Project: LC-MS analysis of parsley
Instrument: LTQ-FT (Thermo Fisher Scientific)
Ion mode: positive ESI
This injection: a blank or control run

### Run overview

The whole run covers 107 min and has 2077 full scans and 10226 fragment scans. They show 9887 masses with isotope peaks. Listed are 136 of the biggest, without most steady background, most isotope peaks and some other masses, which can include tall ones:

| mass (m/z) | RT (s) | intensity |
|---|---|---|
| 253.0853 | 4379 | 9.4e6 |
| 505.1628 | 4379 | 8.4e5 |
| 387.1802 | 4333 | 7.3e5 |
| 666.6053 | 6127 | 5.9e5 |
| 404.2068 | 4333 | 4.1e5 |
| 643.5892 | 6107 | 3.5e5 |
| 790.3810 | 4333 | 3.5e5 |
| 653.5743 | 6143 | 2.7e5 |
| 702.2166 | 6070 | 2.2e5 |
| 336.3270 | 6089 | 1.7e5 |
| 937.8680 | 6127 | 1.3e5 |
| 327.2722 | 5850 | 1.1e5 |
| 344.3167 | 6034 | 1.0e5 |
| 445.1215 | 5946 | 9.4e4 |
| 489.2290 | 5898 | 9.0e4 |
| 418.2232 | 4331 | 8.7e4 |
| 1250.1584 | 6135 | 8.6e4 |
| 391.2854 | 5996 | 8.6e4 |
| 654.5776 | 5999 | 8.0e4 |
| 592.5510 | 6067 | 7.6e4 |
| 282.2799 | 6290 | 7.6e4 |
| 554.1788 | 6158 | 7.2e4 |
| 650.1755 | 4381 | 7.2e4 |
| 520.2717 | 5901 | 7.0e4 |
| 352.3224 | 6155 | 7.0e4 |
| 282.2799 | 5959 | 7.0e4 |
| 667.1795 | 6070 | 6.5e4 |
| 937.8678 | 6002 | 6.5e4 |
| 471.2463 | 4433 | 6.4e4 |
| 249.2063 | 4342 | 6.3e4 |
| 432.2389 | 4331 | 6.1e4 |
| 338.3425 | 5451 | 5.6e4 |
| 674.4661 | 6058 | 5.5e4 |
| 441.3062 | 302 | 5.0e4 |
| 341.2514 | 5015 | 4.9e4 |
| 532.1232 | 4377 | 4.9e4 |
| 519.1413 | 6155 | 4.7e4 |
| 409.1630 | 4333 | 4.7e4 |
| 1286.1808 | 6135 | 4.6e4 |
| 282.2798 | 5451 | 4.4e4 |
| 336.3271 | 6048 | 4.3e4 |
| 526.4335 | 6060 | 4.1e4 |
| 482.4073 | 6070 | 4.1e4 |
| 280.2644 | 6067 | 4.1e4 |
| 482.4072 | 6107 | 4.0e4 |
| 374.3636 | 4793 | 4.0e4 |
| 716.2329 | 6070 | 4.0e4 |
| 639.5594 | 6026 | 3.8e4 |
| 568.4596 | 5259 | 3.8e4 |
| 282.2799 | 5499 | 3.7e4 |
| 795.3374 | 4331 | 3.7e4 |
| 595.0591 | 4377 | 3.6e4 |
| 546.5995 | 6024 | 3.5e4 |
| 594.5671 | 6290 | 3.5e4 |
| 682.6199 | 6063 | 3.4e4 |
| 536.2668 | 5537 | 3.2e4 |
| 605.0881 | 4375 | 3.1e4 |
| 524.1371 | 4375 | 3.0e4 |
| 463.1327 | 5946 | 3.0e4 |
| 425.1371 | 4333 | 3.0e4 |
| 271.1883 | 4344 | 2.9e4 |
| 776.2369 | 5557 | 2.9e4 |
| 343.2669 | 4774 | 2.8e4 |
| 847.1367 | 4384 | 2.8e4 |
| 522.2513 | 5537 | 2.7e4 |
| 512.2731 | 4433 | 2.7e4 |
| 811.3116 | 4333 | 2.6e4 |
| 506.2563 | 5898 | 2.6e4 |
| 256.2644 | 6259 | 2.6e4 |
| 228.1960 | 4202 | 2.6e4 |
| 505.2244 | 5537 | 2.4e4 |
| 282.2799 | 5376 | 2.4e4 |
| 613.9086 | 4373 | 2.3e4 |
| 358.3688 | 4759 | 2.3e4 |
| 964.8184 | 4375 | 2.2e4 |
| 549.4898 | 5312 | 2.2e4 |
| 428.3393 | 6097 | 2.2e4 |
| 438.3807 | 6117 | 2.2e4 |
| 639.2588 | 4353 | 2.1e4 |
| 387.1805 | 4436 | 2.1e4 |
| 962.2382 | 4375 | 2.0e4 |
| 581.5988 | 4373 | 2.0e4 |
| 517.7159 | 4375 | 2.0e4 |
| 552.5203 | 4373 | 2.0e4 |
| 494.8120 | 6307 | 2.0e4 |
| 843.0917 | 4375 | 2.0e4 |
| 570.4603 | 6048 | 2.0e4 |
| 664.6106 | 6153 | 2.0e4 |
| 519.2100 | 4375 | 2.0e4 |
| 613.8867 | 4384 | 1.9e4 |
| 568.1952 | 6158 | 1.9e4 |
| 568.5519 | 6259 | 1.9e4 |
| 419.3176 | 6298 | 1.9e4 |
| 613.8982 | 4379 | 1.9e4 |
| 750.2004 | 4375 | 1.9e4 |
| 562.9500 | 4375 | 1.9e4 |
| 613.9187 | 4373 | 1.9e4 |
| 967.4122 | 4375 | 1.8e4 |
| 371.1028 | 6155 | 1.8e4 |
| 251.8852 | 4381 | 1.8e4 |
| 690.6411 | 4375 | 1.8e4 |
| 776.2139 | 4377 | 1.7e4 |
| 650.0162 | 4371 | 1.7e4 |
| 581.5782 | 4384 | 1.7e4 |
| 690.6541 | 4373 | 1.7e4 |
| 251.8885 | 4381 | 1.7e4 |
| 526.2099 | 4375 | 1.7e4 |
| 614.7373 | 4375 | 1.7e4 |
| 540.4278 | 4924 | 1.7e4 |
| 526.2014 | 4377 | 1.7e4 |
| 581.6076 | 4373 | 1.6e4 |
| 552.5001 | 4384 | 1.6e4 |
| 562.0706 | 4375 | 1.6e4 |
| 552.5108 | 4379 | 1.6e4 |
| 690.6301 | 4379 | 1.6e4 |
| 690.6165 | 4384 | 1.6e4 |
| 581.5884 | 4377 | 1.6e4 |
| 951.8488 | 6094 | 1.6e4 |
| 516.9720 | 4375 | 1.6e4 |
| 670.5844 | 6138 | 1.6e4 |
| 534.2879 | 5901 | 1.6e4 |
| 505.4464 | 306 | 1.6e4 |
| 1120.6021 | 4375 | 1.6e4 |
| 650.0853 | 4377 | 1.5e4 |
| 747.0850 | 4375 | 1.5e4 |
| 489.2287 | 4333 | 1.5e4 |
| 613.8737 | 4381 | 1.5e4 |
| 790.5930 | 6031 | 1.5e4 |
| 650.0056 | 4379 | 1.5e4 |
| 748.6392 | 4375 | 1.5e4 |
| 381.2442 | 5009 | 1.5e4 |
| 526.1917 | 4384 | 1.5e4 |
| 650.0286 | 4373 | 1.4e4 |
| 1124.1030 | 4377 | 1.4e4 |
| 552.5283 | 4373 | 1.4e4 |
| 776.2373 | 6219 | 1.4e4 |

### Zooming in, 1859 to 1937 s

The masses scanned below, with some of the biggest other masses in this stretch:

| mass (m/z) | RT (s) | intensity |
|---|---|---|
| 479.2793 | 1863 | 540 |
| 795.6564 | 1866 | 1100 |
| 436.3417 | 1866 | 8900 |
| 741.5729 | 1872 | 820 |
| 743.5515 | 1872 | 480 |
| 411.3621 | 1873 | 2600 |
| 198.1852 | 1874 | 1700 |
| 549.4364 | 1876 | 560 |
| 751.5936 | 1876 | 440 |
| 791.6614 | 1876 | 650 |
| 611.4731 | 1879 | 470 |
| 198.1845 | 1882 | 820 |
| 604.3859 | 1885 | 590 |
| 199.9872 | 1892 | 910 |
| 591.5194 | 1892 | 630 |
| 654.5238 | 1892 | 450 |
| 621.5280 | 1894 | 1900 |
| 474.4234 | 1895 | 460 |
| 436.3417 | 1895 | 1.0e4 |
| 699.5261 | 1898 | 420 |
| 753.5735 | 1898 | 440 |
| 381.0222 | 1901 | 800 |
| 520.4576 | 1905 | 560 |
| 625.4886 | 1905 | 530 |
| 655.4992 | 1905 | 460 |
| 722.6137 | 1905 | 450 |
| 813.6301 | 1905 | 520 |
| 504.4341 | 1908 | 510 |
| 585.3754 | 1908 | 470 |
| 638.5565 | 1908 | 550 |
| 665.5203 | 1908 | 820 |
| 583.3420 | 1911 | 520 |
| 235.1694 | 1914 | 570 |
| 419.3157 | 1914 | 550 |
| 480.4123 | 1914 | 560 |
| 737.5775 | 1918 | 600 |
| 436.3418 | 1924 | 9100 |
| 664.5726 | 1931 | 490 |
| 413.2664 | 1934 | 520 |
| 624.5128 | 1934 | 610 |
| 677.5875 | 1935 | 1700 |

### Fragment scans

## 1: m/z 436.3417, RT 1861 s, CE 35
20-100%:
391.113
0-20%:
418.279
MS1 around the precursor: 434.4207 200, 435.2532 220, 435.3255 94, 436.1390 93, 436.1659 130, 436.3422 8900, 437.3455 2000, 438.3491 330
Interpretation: Best ion formula, uncertain: C26H46NO4+. Much of the strong signal is not assigned to this ion.

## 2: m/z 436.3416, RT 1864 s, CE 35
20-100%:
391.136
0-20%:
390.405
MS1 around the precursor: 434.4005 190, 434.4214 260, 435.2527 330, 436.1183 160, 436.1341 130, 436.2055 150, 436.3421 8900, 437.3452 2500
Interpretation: Best ion formula, uncertain: C26H46NO4+. Much of the strong signal is not assigned to this ion.

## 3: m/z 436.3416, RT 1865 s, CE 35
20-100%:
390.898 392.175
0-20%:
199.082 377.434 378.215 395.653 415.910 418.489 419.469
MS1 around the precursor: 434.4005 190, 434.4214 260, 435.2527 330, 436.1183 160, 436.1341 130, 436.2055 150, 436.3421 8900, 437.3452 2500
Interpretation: Best ion formula, uncertain: C26H46NO4+. Much of the strong signal is not assigned to this ion.

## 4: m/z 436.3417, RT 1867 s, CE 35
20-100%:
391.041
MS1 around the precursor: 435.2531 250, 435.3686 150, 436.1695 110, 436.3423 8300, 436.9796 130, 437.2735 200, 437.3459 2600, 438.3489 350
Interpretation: Best ion formula, uncertain: C26H46NO4+. Much of the strong signal is not assigned to this ion.

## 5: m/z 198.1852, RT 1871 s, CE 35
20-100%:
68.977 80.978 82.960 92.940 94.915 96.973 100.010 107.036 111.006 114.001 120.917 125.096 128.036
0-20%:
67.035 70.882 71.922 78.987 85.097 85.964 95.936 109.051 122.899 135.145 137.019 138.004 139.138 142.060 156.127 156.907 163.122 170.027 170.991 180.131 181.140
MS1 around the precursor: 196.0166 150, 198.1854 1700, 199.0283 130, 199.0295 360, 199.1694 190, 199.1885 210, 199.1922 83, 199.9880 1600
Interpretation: Best ion formula, uncertain: C12H24NO+. Much of the strong signal is not assigned to this ion.

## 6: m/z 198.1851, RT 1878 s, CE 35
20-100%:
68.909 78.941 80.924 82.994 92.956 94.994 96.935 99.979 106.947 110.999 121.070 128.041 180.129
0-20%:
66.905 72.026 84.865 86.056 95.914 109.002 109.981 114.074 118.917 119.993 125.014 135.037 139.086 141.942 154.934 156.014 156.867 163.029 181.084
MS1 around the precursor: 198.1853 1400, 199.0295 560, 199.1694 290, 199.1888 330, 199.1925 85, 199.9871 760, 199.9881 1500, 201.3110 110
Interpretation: Best ion formula, uncertain: C12H24NO+. Much of the strong signal is not assigned to this ion.

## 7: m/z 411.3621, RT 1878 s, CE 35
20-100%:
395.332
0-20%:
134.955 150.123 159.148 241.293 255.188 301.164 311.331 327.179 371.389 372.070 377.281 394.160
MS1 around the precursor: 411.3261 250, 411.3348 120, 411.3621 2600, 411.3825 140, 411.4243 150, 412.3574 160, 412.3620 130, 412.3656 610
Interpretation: Ranked ion formulas (unconfirmed): C29H47O+, score 0.14.

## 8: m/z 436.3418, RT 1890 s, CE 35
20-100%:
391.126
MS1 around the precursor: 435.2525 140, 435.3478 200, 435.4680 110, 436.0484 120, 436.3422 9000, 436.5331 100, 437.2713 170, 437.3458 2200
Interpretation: Best ion formula, uncertain: C26H46NO4+. Much of the strong signal is not assigned to this ion.

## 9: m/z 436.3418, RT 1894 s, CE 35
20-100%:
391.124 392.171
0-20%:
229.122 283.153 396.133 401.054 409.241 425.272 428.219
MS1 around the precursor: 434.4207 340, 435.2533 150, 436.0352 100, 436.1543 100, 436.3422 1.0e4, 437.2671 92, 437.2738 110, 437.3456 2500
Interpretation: Best ion formula, uncertain: C26H46NO4+. Much of the strong signal is not assigned to this ion.

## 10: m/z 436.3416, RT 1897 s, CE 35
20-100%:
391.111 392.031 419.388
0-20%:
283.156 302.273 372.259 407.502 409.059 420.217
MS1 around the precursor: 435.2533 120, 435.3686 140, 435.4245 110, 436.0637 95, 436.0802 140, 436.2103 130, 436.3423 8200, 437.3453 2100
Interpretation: Best ion formula, uncertain: C26H46NO4+. Much of the strong signal is not assigned to this ion.

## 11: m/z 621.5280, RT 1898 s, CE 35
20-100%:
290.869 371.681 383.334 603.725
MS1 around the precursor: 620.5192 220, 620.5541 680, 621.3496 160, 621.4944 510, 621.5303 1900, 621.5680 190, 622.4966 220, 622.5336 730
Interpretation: Reads as inorganic or metal-containing ion.

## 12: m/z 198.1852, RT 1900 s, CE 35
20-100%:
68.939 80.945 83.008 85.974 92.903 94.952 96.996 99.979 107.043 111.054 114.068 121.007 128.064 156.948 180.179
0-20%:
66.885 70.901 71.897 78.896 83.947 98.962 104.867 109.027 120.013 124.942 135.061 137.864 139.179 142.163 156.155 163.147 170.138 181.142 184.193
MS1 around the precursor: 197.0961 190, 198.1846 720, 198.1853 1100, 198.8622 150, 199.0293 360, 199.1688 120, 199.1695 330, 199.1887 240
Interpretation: Best ion formula, uncertain: C12H24NO+. Much of the strong signal is not assigned to this ion.

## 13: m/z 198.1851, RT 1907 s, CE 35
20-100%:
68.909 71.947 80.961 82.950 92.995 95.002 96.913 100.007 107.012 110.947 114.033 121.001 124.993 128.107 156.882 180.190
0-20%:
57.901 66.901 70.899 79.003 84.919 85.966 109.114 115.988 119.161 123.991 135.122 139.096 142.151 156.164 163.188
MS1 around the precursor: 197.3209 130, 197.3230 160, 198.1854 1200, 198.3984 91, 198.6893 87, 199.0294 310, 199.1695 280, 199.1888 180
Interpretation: Best ion formula, uncertain: C12H24NO+. Much of the strong signal is not assigned to this ion.

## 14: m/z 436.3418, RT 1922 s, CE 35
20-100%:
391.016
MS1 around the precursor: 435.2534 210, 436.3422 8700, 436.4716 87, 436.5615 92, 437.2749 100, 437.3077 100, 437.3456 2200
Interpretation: Best ion formula, uncertain: C26H46NO4+. Much of the strong signal is not assigned to this ion.

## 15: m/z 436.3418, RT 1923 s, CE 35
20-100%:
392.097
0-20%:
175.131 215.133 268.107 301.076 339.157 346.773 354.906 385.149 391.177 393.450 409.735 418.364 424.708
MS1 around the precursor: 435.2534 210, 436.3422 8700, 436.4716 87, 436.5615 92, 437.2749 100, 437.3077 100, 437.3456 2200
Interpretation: Best ion formula, uncertain: C26H46NO4+. Much of the strong signal is not assigned to this ion.

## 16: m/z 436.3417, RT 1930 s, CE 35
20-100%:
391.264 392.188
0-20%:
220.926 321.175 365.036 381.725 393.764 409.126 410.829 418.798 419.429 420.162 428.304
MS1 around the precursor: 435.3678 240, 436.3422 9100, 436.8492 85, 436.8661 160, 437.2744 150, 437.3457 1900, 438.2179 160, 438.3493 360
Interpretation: Best ion formula, uncertain: C26H46NO4+. Much of the strong signal is not assigned to this ion.

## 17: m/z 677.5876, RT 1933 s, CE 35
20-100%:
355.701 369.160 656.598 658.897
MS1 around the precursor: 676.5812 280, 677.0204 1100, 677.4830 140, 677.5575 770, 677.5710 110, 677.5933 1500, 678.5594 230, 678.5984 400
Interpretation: Reads as inorganic or metal-containing ion. The spectrum may be mixed.

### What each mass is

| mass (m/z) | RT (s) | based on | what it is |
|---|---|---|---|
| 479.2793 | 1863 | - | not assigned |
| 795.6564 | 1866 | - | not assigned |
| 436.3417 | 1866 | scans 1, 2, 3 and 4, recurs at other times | tentatively C26H46NO4+ (the spectrum may be mixed) (perhaps background, or a peak's tail) |
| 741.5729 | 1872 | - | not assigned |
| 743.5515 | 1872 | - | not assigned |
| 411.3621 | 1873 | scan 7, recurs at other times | not assigned (perhaps background, or a peak's tail) |
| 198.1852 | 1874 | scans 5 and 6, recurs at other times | tentatively C12H24NO+ (the spectrum may be mixed) (perhaps background, or a peak's tail) |
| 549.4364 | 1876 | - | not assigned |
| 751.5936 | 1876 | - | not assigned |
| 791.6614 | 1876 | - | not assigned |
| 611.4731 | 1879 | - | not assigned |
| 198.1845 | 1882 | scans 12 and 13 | tentatively C12H24NO+ (the spectrum may be mixed) |
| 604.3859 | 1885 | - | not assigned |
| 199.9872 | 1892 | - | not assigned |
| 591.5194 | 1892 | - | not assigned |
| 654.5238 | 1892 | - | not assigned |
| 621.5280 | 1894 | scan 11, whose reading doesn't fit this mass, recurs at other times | not assigned (perhaps background, or a peak's tail) |
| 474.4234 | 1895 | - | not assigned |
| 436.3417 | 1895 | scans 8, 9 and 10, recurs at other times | tentatively C26H46NO4+ (the spectrum may be mixed) (perhaps background, or a peak's tail) |
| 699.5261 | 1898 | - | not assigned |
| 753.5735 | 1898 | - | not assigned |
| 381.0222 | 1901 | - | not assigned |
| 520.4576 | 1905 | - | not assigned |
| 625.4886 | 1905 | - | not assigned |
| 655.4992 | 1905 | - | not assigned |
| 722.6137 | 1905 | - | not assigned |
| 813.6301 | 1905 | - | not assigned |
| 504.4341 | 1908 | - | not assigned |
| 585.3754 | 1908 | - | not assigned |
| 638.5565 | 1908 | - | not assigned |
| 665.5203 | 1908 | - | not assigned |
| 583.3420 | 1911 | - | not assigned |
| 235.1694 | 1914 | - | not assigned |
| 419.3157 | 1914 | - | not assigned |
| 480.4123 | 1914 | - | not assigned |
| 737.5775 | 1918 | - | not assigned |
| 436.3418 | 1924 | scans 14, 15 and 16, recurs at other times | tentatively C26H46NO4+ (the spectrum may be mixed) (perhaps background, or a peak's tail) |
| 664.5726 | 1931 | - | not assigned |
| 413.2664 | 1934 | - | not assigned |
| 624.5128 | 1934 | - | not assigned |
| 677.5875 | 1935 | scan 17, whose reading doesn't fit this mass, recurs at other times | not assigned (perhaps background, or a peak's tail) |